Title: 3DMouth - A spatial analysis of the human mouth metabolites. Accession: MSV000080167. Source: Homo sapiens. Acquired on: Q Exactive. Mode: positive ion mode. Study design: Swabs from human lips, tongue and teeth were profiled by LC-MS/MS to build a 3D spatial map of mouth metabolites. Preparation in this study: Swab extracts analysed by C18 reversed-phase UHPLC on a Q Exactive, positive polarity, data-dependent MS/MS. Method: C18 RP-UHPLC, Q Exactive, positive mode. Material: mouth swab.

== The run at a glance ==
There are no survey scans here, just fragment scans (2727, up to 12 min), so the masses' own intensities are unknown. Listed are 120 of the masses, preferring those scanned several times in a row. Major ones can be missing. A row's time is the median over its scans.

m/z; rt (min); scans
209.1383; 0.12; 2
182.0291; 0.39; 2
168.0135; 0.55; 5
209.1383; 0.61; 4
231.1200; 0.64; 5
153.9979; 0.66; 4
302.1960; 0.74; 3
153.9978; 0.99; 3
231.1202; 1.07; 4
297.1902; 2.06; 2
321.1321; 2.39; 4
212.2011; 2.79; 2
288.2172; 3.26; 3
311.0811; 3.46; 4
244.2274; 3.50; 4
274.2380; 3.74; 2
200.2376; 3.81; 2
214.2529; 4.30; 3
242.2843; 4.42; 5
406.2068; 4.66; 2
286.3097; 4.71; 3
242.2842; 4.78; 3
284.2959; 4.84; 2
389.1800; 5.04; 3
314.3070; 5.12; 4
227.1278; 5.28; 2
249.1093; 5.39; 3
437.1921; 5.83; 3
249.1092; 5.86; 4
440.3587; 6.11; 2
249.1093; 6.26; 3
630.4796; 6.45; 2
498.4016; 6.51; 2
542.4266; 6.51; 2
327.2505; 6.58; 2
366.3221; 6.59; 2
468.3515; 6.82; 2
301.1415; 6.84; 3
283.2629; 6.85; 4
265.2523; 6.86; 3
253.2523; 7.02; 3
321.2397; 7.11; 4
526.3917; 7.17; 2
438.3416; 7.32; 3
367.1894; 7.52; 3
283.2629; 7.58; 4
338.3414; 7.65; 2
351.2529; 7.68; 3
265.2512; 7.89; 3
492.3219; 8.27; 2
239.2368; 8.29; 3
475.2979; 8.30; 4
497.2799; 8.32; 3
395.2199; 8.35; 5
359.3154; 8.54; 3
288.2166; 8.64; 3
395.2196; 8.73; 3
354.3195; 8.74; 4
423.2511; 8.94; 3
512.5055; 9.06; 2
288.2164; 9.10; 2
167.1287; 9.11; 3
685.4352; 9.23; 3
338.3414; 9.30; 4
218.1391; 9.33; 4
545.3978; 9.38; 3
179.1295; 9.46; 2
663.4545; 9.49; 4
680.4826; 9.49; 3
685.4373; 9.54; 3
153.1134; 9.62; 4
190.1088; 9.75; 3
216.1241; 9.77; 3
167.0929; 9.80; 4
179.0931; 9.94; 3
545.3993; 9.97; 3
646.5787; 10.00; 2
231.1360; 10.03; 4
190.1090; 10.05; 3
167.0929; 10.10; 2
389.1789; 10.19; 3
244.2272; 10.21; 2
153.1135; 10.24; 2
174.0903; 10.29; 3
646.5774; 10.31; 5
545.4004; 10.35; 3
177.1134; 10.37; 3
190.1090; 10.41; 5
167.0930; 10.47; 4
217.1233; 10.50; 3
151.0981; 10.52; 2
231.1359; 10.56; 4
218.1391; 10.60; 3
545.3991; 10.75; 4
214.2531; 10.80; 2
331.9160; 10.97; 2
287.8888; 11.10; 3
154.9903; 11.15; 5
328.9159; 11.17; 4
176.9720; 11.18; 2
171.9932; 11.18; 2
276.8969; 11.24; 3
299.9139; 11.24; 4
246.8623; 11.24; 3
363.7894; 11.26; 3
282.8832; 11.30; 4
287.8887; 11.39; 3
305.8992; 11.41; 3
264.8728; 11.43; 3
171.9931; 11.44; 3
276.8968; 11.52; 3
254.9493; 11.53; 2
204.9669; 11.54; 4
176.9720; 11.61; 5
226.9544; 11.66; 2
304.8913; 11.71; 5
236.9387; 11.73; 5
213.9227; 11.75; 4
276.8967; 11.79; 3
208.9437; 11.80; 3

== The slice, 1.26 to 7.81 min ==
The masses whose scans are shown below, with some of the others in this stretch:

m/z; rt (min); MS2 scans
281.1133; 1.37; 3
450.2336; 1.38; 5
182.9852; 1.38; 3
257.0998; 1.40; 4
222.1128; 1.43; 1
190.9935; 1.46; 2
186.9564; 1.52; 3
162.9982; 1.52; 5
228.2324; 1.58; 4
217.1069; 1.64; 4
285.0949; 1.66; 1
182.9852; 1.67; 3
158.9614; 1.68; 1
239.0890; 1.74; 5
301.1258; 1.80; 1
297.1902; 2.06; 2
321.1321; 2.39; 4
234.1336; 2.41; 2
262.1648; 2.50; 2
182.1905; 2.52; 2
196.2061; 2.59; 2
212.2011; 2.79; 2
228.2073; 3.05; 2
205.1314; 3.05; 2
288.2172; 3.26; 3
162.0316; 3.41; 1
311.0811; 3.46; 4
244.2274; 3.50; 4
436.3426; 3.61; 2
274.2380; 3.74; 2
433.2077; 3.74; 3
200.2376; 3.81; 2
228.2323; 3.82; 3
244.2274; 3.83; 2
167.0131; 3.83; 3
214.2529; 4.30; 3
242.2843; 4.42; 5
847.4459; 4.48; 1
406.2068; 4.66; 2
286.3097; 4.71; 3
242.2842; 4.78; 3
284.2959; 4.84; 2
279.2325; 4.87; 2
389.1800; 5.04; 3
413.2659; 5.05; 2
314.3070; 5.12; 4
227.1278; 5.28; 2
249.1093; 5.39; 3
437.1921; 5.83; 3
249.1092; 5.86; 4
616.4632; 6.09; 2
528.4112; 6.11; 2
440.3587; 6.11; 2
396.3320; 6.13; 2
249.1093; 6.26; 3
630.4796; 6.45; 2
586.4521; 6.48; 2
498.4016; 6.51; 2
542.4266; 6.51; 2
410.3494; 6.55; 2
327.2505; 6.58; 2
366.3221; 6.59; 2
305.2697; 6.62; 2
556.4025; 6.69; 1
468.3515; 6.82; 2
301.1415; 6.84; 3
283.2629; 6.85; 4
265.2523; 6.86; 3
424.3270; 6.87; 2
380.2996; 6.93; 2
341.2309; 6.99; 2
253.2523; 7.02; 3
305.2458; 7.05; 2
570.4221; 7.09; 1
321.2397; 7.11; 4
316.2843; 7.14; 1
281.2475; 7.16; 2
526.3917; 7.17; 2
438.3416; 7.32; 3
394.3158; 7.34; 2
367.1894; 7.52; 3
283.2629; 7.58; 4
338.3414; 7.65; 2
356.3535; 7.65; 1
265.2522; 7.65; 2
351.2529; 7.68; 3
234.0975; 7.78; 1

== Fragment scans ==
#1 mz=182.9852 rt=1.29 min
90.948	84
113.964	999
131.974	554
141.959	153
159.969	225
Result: Reads as inorganic or metal-containing ion. Estimated probability 0.80.

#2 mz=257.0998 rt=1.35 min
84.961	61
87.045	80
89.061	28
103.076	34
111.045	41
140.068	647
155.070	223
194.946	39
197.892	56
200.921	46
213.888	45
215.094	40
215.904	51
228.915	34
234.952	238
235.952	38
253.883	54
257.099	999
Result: Ion formula probably C10H18NaO6+. This ion alone may not settle the call.

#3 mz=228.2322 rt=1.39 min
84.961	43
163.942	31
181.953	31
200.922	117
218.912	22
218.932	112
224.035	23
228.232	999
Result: Reads as inorganic or metal-containing ion. This scan alone may not settle the call. Estimated probability 0.78.

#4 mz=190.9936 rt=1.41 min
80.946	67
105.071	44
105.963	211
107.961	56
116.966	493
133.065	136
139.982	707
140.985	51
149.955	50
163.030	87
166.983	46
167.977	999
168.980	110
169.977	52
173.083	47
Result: Reads as inorganic or metal-containing ion. Estimated probability 0.80.

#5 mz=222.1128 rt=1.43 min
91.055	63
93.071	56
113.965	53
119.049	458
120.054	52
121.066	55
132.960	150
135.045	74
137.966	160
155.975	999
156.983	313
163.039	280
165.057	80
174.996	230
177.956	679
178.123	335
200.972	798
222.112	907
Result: Ion formula C12H16NO3+; adduct and structure open. This scan alone may not settle the call. Some main peaks are unassigned, so the spectrum may be mixed.

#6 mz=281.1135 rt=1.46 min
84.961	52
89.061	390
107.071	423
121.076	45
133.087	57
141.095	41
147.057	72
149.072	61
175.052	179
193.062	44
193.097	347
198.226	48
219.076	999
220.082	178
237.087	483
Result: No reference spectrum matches. Candidate ion formulas, none certain: C13H17N2O5+ 0.63. The first would be C13H16N2O5 as [M+H]+. Under C13H17N2O5+: assigned ions: 237.087 C11H13N2O4+, 219.076 C11H11N2O3+, 193.097 C10H13N2O2+, 193.062 C9H9N2O3+, 175.052 C9H7N2O2+, 149.072 C8H9N2O+, 147.057 C8H7N2O+, 133.087 C6H13O3+, 121.076 C7H9N2+, 107.071 C4H11O3+, 89.061 C4H9O2+.

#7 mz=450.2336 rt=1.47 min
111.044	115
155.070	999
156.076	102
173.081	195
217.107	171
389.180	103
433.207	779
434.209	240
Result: Likely 1,4,7,14,17,20-hexaoxacyclohexacosane-8,13,21,26-tetrone, O=C1CCCCC(=O)OCCOCCOC(=O)CCCCC(=O)OCCOCCO1 (C20H32O10, [M+NH4]+). Estimated probability 0.74.
Chance of each structure for C20H32O10 [M+NH4]+:
1,4,7,14,17,20-hexaoxacyclohexacosane-8,13,21,26-tetrone, O=C1CCCCC(=O)OCCOCCOC(=O)CCCCC(=O)OCCOCCO1 74%
none of these 26%
Assigned peaks:
111.044: C6H7O2+
173.081: C8H13O4+
217.107: C10H17O5+
389.180: C18H29O9+
433.207: C20H33O10+

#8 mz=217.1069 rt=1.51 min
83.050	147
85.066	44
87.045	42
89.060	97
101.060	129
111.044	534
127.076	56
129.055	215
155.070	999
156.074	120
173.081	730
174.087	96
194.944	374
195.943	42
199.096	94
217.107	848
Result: Ion formula probably C10H17O5+. Estimated probability 0.86.
Assigned peaks:
83.050: C5H7O+
85.066: C5H9O+
87.045: C4H7O2+
89.060: C4H9O2+
101.060: C5H9O2+
111.044: C6H7O2+
127.076: C7H11O2+
129.055: C6H9O3+
173.081: C8H13O4+
199.096: C10H15O4+
217.107: precursor

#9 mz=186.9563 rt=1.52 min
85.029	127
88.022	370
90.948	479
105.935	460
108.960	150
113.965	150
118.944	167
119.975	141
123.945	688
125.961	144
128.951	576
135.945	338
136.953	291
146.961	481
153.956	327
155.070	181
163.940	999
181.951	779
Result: Reads as inorganic or metal-containing ion. Estimated probability 0.80.

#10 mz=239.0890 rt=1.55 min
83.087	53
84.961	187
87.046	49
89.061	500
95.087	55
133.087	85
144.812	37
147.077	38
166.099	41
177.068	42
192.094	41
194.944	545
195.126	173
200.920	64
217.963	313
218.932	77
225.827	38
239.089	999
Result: Ion formula probably C10H16NaO5+. This ion alone may not settle the call.

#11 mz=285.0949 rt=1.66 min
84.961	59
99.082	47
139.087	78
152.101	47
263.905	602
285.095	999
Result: Ion formula probably C11H18NaO7+. This ion alone may not settle the call.

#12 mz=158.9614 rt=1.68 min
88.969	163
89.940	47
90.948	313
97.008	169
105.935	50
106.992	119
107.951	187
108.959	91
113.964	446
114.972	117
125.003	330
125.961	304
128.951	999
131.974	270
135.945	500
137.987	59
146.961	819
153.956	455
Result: Reads as salt cluster ion. Estimated probability 0.80.

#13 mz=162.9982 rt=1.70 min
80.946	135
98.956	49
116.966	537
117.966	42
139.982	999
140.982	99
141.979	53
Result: Reads as inorganic or metal-containing ion. Estimated probability 0.80.

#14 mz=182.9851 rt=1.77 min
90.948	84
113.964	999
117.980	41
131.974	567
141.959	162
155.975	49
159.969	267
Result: Reads as inorganic or metal-containing ion. Estimated probability 0.80.

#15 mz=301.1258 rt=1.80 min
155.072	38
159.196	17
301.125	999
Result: C13H18N4NaO3+; most likely C13H18N4O3 as [M+Na]+. No structure assigned. This ion alone may not settle the call. Estimated probability 0.80.

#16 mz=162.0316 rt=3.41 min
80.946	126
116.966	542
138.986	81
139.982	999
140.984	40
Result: Reads as inorganic or metal-containing ion. Estimated probability 0.80.

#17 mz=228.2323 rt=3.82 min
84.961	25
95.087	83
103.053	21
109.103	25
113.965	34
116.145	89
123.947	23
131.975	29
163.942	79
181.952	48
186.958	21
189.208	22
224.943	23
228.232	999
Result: C14H30NO+; most likely C14H29NO as [M+H]+. No structure assigned.

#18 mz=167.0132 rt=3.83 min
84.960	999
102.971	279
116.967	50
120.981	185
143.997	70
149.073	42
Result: Reads as inorganic or metal-containing ion. Estimated probability 0.80.

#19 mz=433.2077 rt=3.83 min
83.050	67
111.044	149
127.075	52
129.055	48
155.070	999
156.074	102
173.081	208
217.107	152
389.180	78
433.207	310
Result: Tentatively 1,4,7,14,17,20-hexaoxacyclohexacosane-8,13,21,26-tetrone, O=C1CCCCC(=O)OCCOCCOC(=O)CCCCC(=O)OCCOCCO1 (C20H32O10, [M+H]+). Estimated probability 0.67.
Chance of each structure for C20H32O10 [M+H]+:
1,4,7,14,17,20-hexaoxacyclohexacosane-8,13,21,26-tetrone, O=C1CCCCC(=O)OCCOCCOC(=O)CCCCC(=O)OCCOCCO1 67%
none of these 33%
Assigned peaks:
83.050: C5H7O+
111.044: C6H7O2+
127.075: C7H11O2+
129.055: C6H9O3+
173.081: C8H13O4+
217.107: C10H17O5+
389.180: C18H29O9+
433.207: precursor

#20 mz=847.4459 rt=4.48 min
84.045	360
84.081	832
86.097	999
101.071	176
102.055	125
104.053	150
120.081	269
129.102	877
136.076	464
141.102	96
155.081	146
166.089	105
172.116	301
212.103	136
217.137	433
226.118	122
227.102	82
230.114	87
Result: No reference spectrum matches. Formula: undetermined. Fragments with one fitting formula: 102.055 C4H8NO2+, 101.071 C4H9N2O+, 86.097 C5H12N+, 84.081 C5H10N+. Often a marker: 86.097 (leucine or isoleucine immonium), 84.081 (lysine or pipecolate immonium); isomers are possible.

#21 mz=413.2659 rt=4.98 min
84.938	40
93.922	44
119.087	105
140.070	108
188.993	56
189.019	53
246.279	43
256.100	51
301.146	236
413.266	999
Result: [M+Na]+ of C24H38O4; a weak lead is Dioctyl Phthalate, CCCCCCCCOC(=O)c1ccccc1C(=O)OCCCCCCCC or something close to it.

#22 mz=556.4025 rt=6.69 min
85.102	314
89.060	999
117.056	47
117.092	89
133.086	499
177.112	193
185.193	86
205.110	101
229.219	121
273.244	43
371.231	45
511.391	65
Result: Ion formula probably C27H58NO10+. This scan alone may not settle the call. Estimated probability 0.68.
Chance of each structure for C27H54O10 [M+NH4]+:
CCCCCCCCCCCOCCOCCOCCOCCOCCOCCOCCOCC(=O)O 28%
none of these 72%
Assigned peaks:
85.102: C6H13+
89.060: C4H9O2+
117.056: C5H9O3+
117.092: C6H13O2+
133.086: C6H13O3+
177.112: C8H17O4+
185.193: C12H25O+
229.219: C14H29O2+
273.244: C16H33O3+
371.231: C16H35O9+
511.391: C26H55O9+

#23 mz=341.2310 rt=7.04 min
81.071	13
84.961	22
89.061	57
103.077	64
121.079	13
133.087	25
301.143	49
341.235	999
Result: C17H34NaO5+; most likely C17H34O5 as [M+Na]+. No structure assigned. This ion alone may not settle the call. Estimated probability 0.92.
Assigned peaks:
81.071: C6H9+
103.077: C5H11O2+
341.235: precursor

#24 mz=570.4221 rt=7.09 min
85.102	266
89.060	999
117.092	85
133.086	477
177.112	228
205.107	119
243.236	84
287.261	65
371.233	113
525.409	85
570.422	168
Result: C28H60NO10+; most likely C28H56O10 as [M+NH4]+. No structure assigned. Estimated probability 0.94.
Assigned peaks:
85.102: C6H13+
89.060: C4H9O2+
117.092: C6H13O2+
133.086: C6H13O3+
177.112: C8H17O4+
205.107: C9H17O5+
287.261: C17H35O3+
371.233: C16H35O9+
570.422: precursor

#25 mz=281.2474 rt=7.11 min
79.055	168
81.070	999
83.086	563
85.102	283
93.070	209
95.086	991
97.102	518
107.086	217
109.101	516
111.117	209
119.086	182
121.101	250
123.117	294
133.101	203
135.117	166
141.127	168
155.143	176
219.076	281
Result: Ion formula C18H33O2+; adduct and structure open. Estimated probability 1.00.
Assigned peaks:
79.055: C6H7+
81.070: C6H9+
83.086: C6H11+
85.102: C6H13+
93.070: C7H9+
95.086: C7H11+
97.102: C7H13+
107.086: C8H11+
109.101: C8H13+
111.117: C8H15+
119.086: C9H11+
121.101: C9H13+
123.117: C9H15+
133.101: C10H13+
135.117: C10H15+
141.127: C9H17O+
155.143: C10H19O+

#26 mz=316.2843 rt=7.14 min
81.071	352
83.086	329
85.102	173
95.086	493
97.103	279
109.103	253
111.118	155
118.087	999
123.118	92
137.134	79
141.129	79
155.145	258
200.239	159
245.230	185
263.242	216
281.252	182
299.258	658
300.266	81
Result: Ion formula C18H38NO3+; adduct and structure open. Estimated probability 1.00.
Assigned peaks:
81.071: C6H9+
83.086: C6H11+
85.102: C6H13+
95.086: C7H11+
97.103: C7H13+
109.103: C8H13+
111.118: C8H15+
123.118: C9H15+
137.134: C10H17+
141.129: C9H17O+
155.145: C10H19O+
200.239: C13H30N+
245.230: C18H29+
281.252: C18H33O2+
299.258: C18H35O3+

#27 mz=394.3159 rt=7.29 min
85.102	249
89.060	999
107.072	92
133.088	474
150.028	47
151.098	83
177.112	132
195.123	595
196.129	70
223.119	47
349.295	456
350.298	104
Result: C20H44NO6+; most likely C20H40O6 as [M+NH4]+. No structure assigned. Estimated probability 0.91.
Chance of each structure for C20H40O6 [M+NH4]+:
CCCCCCCCCCCOCCOCCOCCOCCOC=O (in silico) 11%
CCCCCCCCC=COCCOCCOCCOCCOCCO (in silico) 3%
none of these 86%
Assigned peaks:
85.102: C6H13+
89.060: C4H9O2+
107.072: C4H11O3+
133.088: C6H13O3+
151.098: C6H15O4+
177.112: C8H17O4+
195.123: C8H19O5+
223.119: C9H19O6+
349.295: C19H41O5+

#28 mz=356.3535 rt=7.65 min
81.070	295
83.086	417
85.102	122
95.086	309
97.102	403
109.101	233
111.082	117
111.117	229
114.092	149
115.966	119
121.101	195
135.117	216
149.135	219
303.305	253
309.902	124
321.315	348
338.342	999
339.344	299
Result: C22H46NO2+; most likely C22H45NO2 as [M+H]+. No structure assigned. Estimated probability 0.88.
Assigned peaks:
81.070: C6H9+
83.086: C6H11+
85.102: C6H13+
95.086: C7H11+
97.102: C7H13+
109.101: C8H13+
111.082: C7H11O+
111.117: C8H15+
114.092: C6H12NO+
121.101: C9H13+
135.117: C10H15+
149.135: C11H17+
303.305: C22H39+
321.315: C22H41O+
338.342: C22H44NO+

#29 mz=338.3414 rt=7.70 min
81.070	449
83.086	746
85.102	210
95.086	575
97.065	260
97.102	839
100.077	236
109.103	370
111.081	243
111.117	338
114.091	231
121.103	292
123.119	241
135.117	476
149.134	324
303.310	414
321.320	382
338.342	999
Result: Appears at about the same time as scan 28, and together they fit one molecule, C22H45NO2, as [M+H]+ there and [M+H-H2O]+ here. The ion is then C22H44NO+.
Assigned peaks:
81.070: C6H9+
83.086: C6H11+
85.102: C6H13+
95.086: C7H11+
97.065: C6H9O+
97.102: C7H13+
100.077: C5H10NO+
109.103: C8H13+
111.081: C7H11O+
111.117: C8H15+
114.091: C6H12NO+
121.103: C9H13+
123.119: C9H15+
135.117: C10H15+
149.134: C11H17+
338.342: precursor

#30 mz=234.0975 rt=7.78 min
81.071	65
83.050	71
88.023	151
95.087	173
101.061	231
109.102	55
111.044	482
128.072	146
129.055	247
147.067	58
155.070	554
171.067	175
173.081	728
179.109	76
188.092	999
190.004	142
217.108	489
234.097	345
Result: C9H16NO6+; most likely C9H15NO6 as [M+H]+. No structure assigned. Estimated probability 0.73.
Assigned peaks:
81.071: C6H9+
83.050: C5H7O+
95.087: C7H11+
101.061: C5H9O2+
109.102: C8H13+
111.044: C6H7O2+
128.072: C6H10NO2+
129.055: C6H9O3+
147.067: C6H11O4+
171.067: C8H11O4+
173.081: C8H13O4+
188.092: C8H14NO4+
234.097: precursor

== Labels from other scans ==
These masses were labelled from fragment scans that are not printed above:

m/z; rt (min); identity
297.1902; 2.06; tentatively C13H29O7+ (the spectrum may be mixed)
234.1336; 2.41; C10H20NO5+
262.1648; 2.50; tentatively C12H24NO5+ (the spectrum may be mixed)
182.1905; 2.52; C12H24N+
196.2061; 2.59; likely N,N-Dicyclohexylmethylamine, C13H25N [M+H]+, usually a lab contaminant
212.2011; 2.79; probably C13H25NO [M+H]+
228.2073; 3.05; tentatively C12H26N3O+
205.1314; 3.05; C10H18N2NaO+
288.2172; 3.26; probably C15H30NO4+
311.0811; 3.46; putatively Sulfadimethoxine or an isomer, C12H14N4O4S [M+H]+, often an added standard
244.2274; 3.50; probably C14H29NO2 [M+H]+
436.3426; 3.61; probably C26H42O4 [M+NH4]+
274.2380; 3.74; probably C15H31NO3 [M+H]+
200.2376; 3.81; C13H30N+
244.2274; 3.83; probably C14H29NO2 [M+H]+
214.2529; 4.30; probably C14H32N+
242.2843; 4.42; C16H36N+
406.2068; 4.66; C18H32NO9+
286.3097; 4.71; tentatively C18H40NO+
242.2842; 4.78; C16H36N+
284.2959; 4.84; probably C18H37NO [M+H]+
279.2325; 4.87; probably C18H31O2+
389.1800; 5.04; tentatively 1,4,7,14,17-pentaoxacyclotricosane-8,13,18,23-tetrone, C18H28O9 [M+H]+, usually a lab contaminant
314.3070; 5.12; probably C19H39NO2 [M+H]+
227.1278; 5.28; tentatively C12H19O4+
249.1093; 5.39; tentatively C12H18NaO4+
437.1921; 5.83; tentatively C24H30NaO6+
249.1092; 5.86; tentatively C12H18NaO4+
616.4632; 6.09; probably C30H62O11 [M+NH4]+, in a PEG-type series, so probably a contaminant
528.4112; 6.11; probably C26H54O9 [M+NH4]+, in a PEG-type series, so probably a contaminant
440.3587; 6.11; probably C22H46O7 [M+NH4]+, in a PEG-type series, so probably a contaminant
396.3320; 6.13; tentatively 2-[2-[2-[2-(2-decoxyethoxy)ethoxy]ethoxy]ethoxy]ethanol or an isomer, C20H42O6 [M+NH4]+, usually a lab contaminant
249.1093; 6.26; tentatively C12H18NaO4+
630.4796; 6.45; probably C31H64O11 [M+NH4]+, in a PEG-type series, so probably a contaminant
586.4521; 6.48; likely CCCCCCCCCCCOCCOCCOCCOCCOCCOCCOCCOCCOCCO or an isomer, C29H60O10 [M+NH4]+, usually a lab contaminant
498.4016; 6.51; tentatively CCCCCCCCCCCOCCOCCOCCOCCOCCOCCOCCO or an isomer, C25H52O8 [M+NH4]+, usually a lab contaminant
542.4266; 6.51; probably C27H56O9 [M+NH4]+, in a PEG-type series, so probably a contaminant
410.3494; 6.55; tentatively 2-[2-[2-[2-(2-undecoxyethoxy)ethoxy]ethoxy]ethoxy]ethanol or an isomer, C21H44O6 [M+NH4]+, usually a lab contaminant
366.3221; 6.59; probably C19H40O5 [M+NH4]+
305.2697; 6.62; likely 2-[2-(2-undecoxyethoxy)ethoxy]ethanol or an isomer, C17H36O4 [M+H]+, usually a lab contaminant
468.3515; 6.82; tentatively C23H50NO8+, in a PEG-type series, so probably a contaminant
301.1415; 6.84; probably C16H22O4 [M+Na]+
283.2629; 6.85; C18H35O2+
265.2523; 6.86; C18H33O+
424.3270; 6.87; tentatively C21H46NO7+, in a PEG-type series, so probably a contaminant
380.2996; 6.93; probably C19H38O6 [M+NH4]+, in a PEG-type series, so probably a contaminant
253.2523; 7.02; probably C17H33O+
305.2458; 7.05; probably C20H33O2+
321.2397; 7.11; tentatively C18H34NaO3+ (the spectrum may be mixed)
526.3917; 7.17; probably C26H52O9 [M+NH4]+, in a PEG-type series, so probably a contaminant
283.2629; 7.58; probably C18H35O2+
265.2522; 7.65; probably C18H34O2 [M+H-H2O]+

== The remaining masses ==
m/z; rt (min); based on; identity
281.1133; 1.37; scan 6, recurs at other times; not assigned (perhaps background, or a peak's tail)
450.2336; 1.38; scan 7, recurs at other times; likely 1,4,7,14,17,20-hexaoxacyclohexacosane-8,13,21,26-tetrone, C20H32O10 [M+NH4]+, usually a lab contaminant (perhaps background, or a peak's tail)
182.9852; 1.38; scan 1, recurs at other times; probably an inorganic or metal-containing ion (perhaps background, or a peak's tail)
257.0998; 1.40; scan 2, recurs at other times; tentatively C10H18NaO6+ (perhaps background, or a peak's tail)
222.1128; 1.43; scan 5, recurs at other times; probably C12H16NO3+ (the spectrum may be mixed) (perhaps background, or a peak's tail)
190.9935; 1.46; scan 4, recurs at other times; probably an inorganic or metal-containing ion (perhaps background, or a peak's tail)
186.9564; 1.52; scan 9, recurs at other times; probably an inorganic or metal-containing ion (perhaps background, or a peak's tail)
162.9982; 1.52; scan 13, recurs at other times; probably an inorganic or metal-containing ion (perhaps background, or a peak's tail)
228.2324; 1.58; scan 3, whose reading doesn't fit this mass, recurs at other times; not assigned (perhaps background, or a peak's tail)
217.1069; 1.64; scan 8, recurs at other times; tentatively C10H17O5+ (perhaps background, or a peak's tail)
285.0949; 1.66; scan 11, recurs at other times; tentatively C11H18NaO7+ (perhaps background, or a peak's tail)
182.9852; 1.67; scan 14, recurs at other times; probably an inorganic or metal-containing ion (perhaps background, or a peak's tail)
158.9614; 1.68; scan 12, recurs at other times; probably a salt cluster ion (perhaps background, or a peak's tail)
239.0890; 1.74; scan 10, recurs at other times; tentatively C10H16NaO5+ (perhaps background, or a peak's tail)
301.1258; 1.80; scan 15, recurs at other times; probably C13H18N4O3 [M+Na]+ (perhaps background, or a peak's tail)
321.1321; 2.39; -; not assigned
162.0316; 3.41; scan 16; probably an inorganic or metal-containing ion
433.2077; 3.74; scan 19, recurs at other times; tentatively 1,4,7,14,17,20-hexaoxacyclohexacosane-8,13,21,26-tetrone, C20H32O10 [M+H]+, usually a lab contaminant (perhaps background, or a peak's tail)
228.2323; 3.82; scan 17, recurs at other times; probably C14H29NO [M+H]+ (perhaps background, or a peak's tail)
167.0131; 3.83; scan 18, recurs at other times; probably an inorganic or metal-containing ion (perhaps background, or a peak's tail)
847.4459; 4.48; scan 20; not assigned
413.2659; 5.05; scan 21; tentatively Dioctyl Phthalate or an isomer, C24H38O4 [M+Na]+, usually a lab contaminant
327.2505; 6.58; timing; probably [M+Na]+ of the molecule that gives 305.2697 (likely 2-[2-(2-undecoxyethoxy)ethoxy]ethanol or an isomer), usually a lab contaminant
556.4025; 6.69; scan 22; tentatively C27H58NO10+, in a PEG-type series, so probably a contaminant
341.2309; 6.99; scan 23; probably C17H34O5 [M+Na]+
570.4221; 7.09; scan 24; probably C28H56O10 [M+NH4]+, in a PEG-type series, so probably a contaminant
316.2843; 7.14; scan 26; C18H38NO3+
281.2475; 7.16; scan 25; C18H33O2+
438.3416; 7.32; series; probably an ethoxylated polymer, in a series 44.026 Da apart in neutral mass
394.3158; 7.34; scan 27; probably C20H40O6 [M+NH4]+, in a PEG-type series, so probably a contaminant
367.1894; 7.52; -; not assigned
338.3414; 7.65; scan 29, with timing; probably [M+H-H2O]+ of the molecule that gives 356.3535 (C22H45NO2)
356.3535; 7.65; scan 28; probably C22H45NO2 [M+H]+
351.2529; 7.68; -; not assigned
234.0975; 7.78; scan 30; probably C9H15NO6 [M+H]+

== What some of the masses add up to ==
- At 6.62 min, 2 masses probably come from one molecule, likely 2-[2-(2-undecoxyethoxy)ethoxy]ethanol or an isomer (C17H36O4), usually a lab contaminant: 305.2697 [M+H]+ and 327.2505 [M+Na]+.
- At 7.65 min, 2 masses probably come from one molecule, C22H45NO2: 356.3535 [M+H]+ and 338.3414 [M+H-H2O]+.